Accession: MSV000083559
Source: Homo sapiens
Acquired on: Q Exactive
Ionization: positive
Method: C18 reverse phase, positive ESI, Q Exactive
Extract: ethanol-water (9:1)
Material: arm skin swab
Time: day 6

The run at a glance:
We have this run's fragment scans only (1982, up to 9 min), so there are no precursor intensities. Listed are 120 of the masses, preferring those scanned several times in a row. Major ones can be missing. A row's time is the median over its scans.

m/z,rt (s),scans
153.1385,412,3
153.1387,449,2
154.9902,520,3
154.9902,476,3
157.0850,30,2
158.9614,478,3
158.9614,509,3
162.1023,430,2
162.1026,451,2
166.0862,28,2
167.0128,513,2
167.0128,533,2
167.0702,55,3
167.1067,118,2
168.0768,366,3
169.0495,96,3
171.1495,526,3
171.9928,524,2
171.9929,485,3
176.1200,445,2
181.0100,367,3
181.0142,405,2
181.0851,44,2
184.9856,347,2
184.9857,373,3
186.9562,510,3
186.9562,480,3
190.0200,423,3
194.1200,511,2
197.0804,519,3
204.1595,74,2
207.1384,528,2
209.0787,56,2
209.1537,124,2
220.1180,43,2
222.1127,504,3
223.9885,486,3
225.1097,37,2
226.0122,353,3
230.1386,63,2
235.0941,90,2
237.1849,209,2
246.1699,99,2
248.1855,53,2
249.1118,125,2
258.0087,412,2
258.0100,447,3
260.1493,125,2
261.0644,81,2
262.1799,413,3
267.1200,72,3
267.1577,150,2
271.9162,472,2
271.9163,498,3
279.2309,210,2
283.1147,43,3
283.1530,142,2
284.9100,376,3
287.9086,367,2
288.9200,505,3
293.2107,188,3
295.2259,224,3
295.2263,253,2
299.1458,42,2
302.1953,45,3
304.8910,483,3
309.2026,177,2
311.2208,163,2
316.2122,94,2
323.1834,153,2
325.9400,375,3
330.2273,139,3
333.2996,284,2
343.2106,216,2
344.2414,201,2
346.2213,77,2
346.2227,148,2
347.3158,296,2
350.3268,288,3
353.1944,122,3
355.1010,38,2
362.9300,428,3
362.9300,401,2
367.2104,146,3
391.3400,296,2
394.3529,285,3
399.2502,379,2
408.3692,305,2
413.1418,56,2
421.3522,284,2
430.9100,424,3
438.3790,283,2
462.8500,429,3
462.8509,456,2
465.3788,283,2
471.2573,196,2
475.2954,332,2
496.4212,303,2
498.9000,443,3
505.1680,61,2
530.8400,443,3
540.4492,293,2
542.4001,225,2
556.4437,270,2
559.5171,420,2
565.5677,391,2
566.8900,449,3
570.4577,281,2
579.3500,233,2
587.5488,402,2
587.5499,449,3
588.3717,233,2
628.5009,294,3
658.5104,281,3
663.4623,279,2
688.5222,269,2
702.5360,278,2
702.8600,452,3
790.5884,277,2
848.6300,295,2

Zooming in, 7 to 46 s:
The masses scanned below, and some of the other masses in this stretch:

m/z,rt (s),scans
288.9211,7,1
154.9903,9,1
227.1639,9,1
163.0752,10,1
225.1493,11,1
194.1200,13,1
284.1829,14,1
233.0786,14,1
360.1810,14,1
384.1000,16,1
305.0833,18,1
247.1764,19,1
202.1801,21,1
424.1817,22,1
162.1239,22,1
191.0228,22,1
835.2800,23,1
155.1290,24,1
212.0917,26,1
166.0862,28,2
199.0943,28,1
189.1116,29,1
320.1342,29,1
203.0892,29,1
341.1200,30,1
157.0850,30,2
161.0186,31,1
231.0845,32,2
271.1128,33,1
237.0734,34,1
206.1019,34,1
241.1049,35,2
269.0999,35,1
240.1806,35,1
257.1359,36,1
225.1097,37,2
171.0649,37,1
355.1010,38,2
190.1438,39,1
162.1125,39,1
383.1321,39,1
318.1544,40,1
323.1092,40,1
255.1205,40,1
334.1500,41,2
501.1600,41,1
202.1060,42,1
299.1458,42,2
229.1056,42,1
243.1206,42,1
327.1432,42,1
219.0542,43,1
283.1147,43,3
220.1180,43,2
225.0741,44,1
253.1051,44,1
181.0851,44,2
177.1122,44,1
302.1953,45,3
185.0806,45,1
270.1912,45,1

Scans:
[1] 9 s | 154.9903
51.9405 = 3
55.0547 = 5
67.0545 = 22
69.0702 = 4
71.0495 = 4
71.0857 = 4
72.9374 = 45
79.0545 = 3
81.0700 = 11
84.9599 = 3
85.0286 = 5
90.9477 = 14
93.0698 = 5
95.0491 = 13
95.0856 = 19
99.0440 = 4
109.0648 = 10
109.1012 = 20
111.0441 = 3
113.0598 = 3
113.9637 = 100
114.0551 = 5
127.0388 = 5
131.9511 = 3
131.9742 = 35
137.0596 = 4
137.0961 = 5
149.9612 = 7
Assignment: Likely iron adduct ion: FeC4H7N2O+. Confidence 0.95.

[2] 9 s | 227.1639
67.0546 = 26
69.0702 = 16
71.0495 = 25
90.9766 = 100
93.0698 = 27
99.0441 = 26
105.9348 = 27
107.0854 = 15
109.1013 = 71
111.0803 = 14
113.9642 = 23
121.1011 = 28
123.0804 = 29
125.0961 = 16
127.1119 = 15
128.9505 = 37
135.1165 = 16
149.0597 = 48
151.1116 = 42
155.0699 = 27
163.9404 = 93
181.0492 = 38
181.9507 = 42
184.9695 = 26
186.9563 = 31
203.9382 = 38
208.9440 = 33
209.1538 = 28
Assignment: Ion C13H23O3+, likely [M+H]+ of C13H22O3; structure open.

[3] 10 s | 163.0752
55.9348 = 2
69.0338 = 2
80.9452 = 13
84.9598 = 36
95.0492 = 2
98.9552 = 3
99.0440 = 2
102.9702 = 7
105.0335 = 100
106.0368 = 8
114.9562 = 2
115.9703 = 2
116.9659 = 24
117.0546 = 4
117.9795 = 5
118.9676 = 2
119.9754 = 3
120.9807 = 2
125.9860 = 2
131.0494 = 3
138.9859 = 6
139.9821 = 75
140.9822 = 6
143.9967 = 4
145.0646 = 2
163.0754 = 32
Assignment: Ion formula C10H11O2+; adduct and structure open. Possibly formed in the source. Much of the strong signal is not assigned to this ion.

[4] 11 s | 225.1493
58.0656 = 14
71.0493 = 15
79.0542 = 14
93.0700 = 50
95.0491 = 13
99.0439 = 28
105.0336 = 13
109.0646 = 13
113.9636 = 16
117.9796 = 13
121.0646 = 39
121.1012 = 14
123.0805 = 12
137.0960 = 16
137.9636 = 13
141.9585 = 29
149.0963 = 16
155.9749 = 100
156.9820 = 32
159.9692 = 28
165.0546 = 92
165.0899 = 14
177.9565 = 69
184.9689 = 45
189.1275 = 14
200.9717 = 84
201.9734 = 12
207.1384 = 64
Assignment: Ion formula C13H21O3+; adduct and structure open. This scan alone may not settle the call. Much of the strong signal is not assigned to this ion.

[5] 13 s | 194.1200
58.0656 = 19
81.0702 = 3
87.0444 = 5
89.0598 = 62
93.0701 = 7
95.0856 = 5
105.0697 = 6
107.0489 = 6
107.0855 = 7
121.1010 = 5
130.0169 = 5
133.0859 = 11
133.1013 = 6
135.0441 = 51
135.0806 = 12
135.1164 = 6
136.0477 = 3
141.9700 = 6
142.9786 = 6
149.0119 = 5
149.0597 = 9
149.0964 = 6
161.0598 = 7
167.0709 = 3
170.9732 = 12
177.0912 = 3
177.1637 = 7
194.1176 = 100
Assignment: Ion C11H16NO2+, likely [M+H]+ of C11H15NO2; structure open. Confidence 0.85.
Annotated peaks:
  58.0656: C3H8N+ (loss of C8H8O2)
  81.0702: C6H9+ (loss of C5H7NO2)
  87.0444: C4H7O2+ (loss of C7H9N)
  93.0701: C7H9+ (loss of C4H7NO2)
  95.0856: C7H11+ (loss of C4H5NO2)
  105.0697: C8H9+ (loss of C3H7NO2)
  107.0489: C7H7O+ (loss of C4H9NO)
  107.0855: C8H11+ (loss of C3H5NO2)
  121.1010: C9H13+ (loss of C2H3NO2)
  133.1013: C10H13+ (loss of CH3NO2)
  135.0441: C8H7O2+ (loss of C3H9N)
  135.0806: C9H11O+ (loss of C2H5NO)
  135.1164: C10H15+ (loss of CHNO2)
  149.0597: C9H9O2+ (loss of C2H7N)
  149.0964: C10H13O+ (loss of CH3NO)
  177.0912: C11H13O2+ (loss of NH3)
  194.1176: C11H16NO2+ precursor

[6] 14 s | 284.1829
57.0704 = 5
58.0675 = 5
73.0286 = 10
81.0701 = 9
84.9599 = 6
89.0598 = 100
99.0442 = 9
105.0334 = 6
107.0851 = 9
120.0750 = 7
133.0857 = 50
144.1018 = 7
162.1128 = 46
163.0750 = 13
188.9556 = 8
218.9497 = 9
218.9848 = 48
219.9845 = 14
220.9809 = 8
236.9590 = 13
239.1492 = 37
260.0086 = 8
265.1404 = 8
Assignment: Fragments with one fitting formula: 162.1128 C7H16NO3+, 89.0598 C4H9O2+, 81.0701 C6H9+, 73.0286 C3H5O2+, 57.0704 C4H9+. Possible markers: 89.0598 (polyethylene glycol unit).

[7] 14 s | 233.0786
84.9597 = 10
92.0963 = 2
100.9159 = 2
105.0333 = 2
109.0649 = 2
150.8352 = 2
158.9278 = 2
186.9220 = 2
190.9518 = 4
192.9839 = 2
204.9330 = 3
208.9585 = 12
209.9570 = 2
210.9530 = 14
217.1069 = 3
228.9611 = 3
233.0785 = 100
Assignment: Ion formula C11H14NaO4+; adduct and structure open. This ion alone may not settle the call.

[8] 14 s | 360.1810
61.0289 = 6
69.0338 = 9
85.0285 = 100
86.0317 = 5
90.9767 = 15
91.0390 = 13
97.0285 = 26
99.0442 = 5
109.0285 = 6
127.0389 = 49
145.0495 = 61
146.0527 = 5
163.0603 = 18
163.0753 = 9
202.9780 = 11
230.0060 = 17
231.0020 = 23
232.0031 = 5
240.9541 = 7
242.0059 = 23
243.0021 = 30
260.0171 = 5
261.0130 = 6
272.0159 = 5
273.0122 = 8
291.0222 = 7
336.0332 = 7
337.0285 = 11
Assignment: [M+NH4]+ of C20H22O5; a weak lead is Di(propylene glycol) dibenzoate, CC(COCC(C)OC(=O)c1ccccc1)OC(=O)c1ccccc1 or something close to it. Confidence 0.61. Likely class: Benzene and substituted derivatives. This scan alone may not settle the call.
Possible structures for C20H22O5 [M+NH4]+ (probability):
  Di(propylene glycol) dibenzoate, CC(COCC(C)OC(=O)c1ccccc1)OC(=O)c1ccccc1 (0.29)
  2-(2-benzoyloxypropoxy)propyl benzoate, CC(COC(=O)c1ccccc1)OCC(C)OC(=O)c1ccccc1 (0.15)
  2-(1-benzoyloxypropan-2-yloxy)propyl benzoate, CC(COC(=O)c1ccccc1)OC(C)COC(=O)c1ccccc1 (0.08)
  3-(3-benzoyloxypropoxy)propyl benzoate, O=C(OCCCOCCCOC(=O)c1ccccc1)c1ccccc1 (0.04)
  none of these (0.44)
Annotated peaks:
  61.0289: C2H5O2+
  69.0338: C4H5O+
  85.0285: C4H5O2+
  91.0390: C3H7O3+
  97.0285: C5H5O2+
  99.0442: C5H7O2+
  109.0285: C6H5O2+
  127.0389: C6H7O3+
  145.0495: C6H9O4+
  163.0603: C6H11O5+ (loss of C14H15N)
  163.0753: C10H11O2+ (loss of C10H15NO3)

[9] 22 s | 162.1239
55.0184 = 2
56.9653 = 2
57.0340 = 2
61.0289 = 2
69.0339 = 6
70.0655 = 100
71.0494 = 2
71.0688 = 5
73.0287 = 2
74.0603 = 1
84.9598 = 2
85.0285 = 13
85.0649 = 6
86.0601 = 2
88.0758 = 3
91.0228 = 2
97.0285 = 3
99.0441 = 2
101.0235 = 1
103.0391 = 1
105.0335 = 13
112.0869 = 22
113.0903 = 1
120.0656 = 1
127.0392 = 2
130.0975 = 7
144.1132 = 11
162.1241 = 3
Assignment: Ion C6H16N3O2+, likely [M+H]+ of C6H15N3O2; structure open. Confidence 0.94.
Annotated peaks:
  69.0339: C4H5O+
  70.0655: C4H8N+ (loss of C2H8N2O2)
  85.0285: C4H5O2+
  85.0649: C5H9O+ (loss of CH7N3O)
  112.0869: C5H10N3+
  130.0975: C5H12N3O+ (loss of CH4O)
  144.1132: C6H14N3O+ (loss of H2O)
  162.1241: C6H16N3O2+ precursor

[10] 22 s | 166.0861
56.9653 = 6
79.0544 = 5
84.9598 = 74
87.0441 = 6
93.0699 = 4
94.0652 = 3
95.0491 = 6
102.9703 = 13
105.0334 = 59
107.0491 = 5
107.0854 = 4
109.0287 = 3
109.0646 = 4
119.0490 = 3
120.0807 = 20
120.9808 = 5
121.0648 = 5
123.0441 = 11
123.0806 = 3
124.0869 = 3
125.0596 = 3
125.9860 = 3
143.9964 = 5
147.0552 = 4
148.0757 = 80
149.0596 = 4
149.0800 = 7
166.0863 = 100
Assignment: Ion formula C9H12NO2+; adduct and structure open. Confidence 0.99.
Annotated peaks:
  79.0544: C6H7+ (loss of C3H5NO2)
  87.0441: C4H7O2+ (loss of C5H5N)
  93.0699: C7H9+ (loss of C2H3NO2)
  95.0491: C6H7O+ (loss of C3H5NO)
  105.0334: C7H5O+ (loss of C2H7NO)
  107.0491: C7H7O+ (loss of C2H5NO)
  107.0854: C8H11+ (loss of CHNO2)
  109.0646: C7H9O+ (loss of C2H3NO)
  120.0807: C8H10N+ (loss of CH2O2)
  121.0648: C8H9O+ (loss of CH3NO)
  123.0441: C7H7O2+ (loss of C2H5N)
  123.0806: C8H11O+ (loss of HNCO)
  148.0757: C9H10NO+ (loss of H2O)
  149.0596: C9H9O2+ (loss of NH3)
  166.0863: C9H12NO2+ precursor

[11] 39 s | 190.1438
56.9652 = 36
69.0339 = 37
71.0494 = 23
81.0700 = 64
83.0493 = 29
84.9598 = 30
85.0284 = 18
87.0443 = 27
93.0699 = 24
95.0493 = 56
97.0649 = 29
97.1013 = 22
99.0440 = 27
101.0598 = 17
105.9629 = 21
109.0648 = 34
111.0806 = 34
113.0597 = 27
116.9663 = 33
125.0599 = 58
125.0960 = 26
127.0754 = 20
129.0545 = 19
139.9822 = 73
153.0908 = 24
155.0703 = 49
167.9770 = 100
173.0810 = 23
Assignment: Ion C9H20NO3+, likely [M+NH4]+ of C9H16O3; structure open. Confidence 0.90.
Annotated peaks:
  69.0339: C4H5O+
  71.0494: C4H7O+ (loss of C5H13NO2)
  81.0700: C6H9+
  83.0493: C5H7O+
  85.0284: C4H5O2+
  87.0443: C4H7O2+ (loss of C5H13NO)
  93.0699: C7H9+
  95.0493: C6H7O+
  97.0649: C6H9O+
  97.1013: C7H13+ (loss of C2H7NO3)
  99.0440: C5H7O2+
  101.0598: C5H9O2+ (loss of C4H11NO)
  109.0648: C7H9O+
  111.0806: C7H11O+
  113.0597: C6H9O2+
  125.0960: C8H13O+
  127.0754: C7H11O2+

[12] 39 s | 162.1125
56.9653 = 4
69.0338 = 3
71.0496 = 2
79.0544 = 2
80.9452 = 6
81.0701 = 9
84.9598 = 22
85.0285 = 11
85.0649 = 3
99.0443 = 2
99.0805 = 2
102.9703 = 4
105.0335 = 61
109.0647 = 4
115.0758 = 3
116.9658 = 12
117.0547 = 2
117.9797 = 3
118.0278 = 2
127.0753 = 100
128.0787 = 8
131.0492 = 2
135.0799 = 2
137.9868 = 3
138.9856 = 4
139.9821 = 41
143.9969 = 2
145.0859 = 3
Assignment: Ion C7H16NO3+, likely [M+NH4]+ of C7H12O3; structure open. Much of the strong signal is not assigned to this ion.

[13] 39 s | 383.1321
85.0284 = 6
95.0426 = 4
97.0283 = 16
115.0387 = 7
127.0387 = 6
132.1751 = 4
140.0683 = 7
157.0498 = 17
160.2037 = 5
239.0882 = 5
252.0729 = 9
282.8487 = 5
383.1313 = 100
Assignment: Ion formula probably C16H24NaO9+. This scan alone may not settle the call. Confidence 0.70.
Annotated peaks:
  85.0284: C4H5O2+
  97.0283: C5H5O2+
  115.0387: C5H7O3+
  127.0387: C6H7O3+
  157.0498: C7H9O4+
  239.0882: C10H16NaO5+ (loss of C6H8O4)
  383.1313: C16H24NaO9+ precursor

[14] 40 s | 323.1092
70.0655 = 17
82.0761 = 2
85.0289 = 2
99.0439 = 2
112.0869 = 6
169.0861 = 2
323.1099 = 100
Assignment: Fragments with one fitting formula: 112.0869 C5H10N3+, 85.0289 C4H5O2+, 70.0655 C4H8N+. Possible markers: 70.0655 (proline immonium). Ranked ion formulas (unconfirmed): C12H15N6O5+ 0.21.

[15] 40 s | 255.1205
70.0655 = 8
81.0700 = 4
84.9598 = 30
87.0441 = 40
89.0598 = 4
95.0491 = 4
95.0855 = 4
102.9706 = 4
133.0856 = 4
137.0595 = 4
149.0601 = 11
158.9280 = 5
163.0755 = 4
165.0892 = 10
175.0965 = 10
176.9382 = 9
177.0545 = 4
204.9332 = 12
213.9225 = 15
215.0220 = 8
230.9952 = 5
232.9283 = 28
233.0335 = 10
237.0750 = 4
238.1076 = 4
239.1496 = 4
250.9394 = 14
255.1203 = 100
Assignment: Fragments with one fitting formula: 95.0855 C7H11+, 89.0598 C4H9O2+, 87.0441 C4H7O2+, 81.0700 C6H9+, 70.0655 C4H8N+. Possible markers: 70.0655 (proline immonium).

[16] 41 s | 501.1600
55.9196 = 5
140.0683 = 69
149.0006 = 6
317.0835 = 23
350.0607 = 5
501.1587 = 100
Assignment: Ion formula probably C20H30NaO13+. This scan alone may not settle the call.

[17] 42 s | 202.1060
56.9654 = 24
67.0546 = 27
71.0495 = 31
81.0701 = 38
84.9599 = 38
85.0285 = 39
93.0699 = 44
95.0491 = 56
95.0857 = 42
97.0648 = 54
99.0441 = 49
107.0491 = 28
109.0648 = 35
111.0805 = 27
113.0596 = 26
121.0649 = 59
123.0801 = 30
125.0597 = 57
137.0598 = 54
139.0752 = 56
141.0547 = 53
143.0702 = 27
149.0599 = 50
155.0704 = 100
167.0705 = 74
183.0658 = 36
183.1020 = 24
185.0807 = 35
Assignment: Precursor loses NH3 to 185.0807. Fragments with one fitting formula: 155.0704 C8H11O3+, 143.0702 C7H11O3+, 141.0547 C7H9O3+, 125.0597 C7H9O2+, 113.0596 C6H9O2+, 111.0805 C7H11O+, 109.0648 C7H9O+, 99.0441 C5H7O2+, 97.0648 C6H9O+, 95.0857 C7H11+, 95.0491 C6H7O+, 93.0699 C7H9+, 85.0285 C4H5O2+, 81.0701 C6H9+, 71.0495 C4H7O+, 67.0546 C5H7+.

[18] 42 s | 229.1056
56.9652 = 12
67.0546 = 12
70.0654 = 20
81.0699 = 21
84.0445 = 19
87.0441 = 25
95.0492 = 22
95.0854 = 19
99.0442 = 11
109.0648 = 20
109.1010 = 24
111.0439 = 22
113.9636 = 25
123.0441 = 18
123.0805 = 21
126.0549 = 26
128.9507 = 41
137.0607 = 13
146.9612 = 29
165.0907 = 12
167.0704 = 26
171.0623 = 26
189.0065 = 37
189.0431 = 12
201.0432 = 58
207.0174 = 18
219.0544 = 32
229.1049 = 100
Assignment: Precursor loses CH2O2 + H2O to 165.0907. Fragments with one fitting formula: 123.0805 C8H11O+, 123.0441 C7H7O2+, 109.1010 C8H13+, 109.0648 C7H9O+, 99.0442 C5H7O2+, 95.0854 C7H11+, 95.0492 C6H7O+, 87.0441 C4H7O2+, 84.0445 C4H6NO+, 81.0699 C6H9+, 70.0654 C4H8N+, 67.0546 C5H7+. Possible markers: 84.0445 (glutamate or glutamine fragment), 70.0654 (proline immonium).

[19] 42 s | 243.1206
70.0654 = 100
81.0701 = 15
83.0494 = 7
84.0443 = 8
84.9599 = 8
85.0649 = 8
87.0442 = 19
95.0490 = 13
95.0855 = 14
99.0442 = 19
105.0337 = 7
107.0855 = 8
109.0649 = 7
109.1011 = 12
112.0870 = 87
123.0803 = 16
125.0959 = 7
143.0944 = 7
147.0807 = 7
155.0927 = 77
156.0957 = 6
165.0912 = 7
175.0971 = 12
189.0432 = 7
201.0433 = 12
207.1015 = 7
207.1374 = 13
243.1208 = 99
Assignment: Fragments with one fitting formula: 155.0927 C6H11N4O+, 107.0855 C8H11+, 87.0442 C4H7O2+, 85.0649 C5H9O+, 84.0443 C4H6NO+, 81.0701 C6H9+, 70.0654 C4H8N+. Possible markers: 70.0654 (proline immonium).

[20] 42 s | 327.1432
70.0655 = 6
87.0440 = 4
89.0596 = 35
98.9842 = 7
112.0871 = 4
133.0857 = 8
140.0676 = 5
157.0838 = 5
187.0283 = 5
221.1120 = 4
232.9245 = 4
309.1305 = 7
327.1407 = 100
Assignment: Fragments with one fitting formula: 89.0596 C4H9O2+, 87.0440 C4H7O2+, 70.0655 C4H8N+. Possible markers: 89.0596 (polyethylene glycol unit), 70.0655 (proline immonium).

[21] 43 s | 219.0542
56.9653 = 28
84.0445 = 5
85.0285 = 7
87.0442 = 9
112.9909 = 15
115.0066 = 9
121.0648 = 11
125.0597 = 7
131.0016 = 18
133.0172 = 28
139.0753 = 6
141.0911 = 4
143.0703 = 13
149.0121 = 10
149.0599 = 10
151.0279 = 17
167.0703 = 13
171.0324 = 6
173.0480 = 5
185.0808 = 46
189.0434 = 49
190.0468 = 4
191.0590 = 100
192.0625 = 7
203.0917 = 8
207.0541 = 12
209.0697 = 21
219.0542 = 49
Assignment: Likely calcium adduct ion: CaC7H15O5+. This scan alone may not settle the call. Confidence 0.95.

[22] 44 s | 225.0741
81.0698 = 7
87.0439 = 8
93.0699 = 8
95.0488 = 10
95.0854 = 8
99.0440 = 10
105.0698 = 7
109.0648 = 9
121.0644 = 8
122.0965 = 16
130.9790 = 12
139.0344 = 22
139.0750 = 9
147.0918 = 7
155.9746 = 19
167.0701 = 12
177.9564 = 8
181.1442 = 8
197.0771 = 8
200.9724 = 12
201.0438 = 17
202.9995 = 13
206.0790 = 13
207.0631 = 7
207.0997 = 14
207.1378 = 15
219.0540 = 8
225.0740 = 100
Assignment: Precursor loses H2O to 207.0631, C3H2O3 to 139.0750. Fragments with one fitting formula: 109.0648 C7H9O+, 105.0698 C8H9+, 95.0854 C7H11+, 93.0699 C7H9+, 87.0439 C4H7O2+, 81.0698 C6H9+.

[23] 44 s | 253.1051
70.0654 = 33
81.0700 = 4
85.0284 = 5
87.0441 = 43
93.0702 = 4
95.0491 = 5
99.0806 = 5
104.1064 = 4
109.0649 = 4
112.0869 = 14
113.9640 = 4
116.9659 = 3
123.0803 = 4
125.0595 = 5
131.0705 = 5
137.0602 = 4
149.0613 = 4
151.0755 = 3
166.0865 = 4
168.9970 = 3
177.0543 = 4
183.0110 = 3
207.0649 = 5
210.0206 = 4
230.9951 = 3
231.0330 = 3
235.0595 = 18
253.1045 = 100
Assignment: Precursor loses C2H8NO4P to 112.0869. Fragments with one fitting formula: 131.0705 C6H11O3+, 112.0869 C5H10N3+, 109.0649 C7H9O+, 104.1064 C5H14NO+, 99.0806 C6H11O+, 95.0491 C6H7O+, 93.0702 C7H9+, 87.0441 C4H7O2+, 85.0284 C4H5O2+, 81.0700 C6H9+, 70.0654 C4H8N+. Possible markers: 70.0654 (proline immonium).

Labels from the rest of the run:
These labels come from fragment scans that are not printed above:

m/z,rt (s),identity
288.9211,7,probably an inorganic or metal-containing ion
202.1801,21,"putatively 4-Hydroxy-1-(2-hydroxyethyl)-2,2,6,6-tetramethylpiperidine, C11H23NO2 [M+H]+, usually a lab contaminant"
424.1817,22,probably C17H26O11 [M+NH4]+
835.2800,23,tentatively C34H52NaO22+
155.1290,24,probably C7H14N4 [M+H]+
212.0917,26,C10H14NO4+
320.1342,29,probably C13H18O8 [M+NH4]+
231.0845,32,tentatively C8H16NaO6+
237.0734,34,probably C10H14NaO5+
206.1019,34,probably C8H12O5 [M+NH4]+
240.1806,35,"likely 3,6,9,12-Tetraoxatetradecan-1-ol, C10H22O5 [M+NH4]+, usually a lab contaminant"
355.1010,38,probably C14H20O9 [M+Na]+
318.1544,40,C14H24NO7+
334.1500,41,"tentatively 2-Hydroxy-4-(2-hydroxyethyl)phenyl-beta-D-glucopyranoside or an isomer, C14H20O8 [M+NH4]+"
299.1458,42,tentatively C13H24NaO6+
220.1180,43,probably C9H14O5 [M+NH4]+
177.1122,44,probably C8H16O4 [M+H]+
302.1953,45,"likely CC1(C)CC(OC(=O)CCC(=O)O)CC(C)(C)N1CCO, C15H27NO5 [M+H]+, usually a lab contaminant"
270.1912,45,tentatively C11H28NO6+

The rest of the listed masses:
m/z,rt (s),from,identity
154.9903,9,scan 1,probably an iron adduct ion
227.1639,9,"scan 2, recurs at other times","probably C13H22O3 [M+H]+ (perhaps background, or a peak's tail)"
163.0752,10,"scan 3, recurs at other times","probably C10H11O2+ (the spectrum may be mixed) (perhaps background, or a peak's tail)"
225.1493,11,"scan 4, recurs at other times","probably C13H21O3+ (the spectrum may be mixed) (perhaps background, or a peak's tail)"
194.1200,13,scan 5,probably C11H15NO2 [M+H]+
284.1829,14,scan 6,unknown
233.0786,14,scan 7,probably C11H14NaO4+
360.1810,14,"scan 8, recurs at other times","tentatively Di(propylene glycol) dibenzoate or an isomer, C20H22O5 [M+NH4]+, usually a lab contaminant (perhaps background, or a peak's tail)"
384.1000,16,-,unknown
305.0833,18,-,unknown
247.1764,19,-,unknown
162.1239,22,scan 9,probably C6H15N3O2 [M+H]+
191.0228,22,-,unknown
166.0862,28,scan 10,C9H12NO2+
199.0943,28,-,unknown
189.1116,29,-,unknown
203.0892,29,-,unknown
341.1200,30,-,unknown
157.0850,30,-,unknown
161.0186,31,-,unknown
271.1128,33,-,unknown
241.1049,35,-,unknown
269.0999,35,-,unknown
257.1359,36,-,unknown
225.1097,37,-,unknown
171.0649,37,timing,probably [M+H-H2O]+ of the molecule that gives 206.1019 (C8H12O5)
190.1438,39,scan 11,probably C9H16O3 [M+NH4]+
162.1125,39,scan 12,probably C7H12O3 [M+NH4]+ (the spectrum may be mixed)
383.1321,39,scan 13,tentatively C16H24NaO9+
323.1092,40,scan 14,unknown
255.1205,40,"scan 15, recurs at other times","unknown (perhaps background, or a peak's tail)"
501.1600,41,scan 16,tentatively C20H30NaO13+
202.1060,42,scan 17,unknown
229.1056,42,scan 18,unknown
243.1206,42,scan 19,unknown
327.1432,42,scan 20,unknown
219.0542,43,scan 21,probably a calcium adduct ion
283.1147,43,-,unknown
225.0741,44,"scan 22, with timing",probably [M+Na]+ of the molecule that gives 220.1180 (C9H14O5)
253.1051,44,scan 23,unknown
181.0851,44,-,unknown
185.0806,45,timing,probably [M+H-H2O]+ of the molecule that gives 220.1180 (C9H14O5)

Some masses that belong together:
- At 34 s, 2 masses probably come from one molecule, C8H12O5: 206.1019 [M+NH4]+ and 171.0649 [M+H-H2O]+.
- At 43 s, 3 masses probably come from one molecule, C9H14O5: 220.1180 [M+NH4]+, 225.0741 [M+Na]+ and 185.0806 [M+H-H2O]+.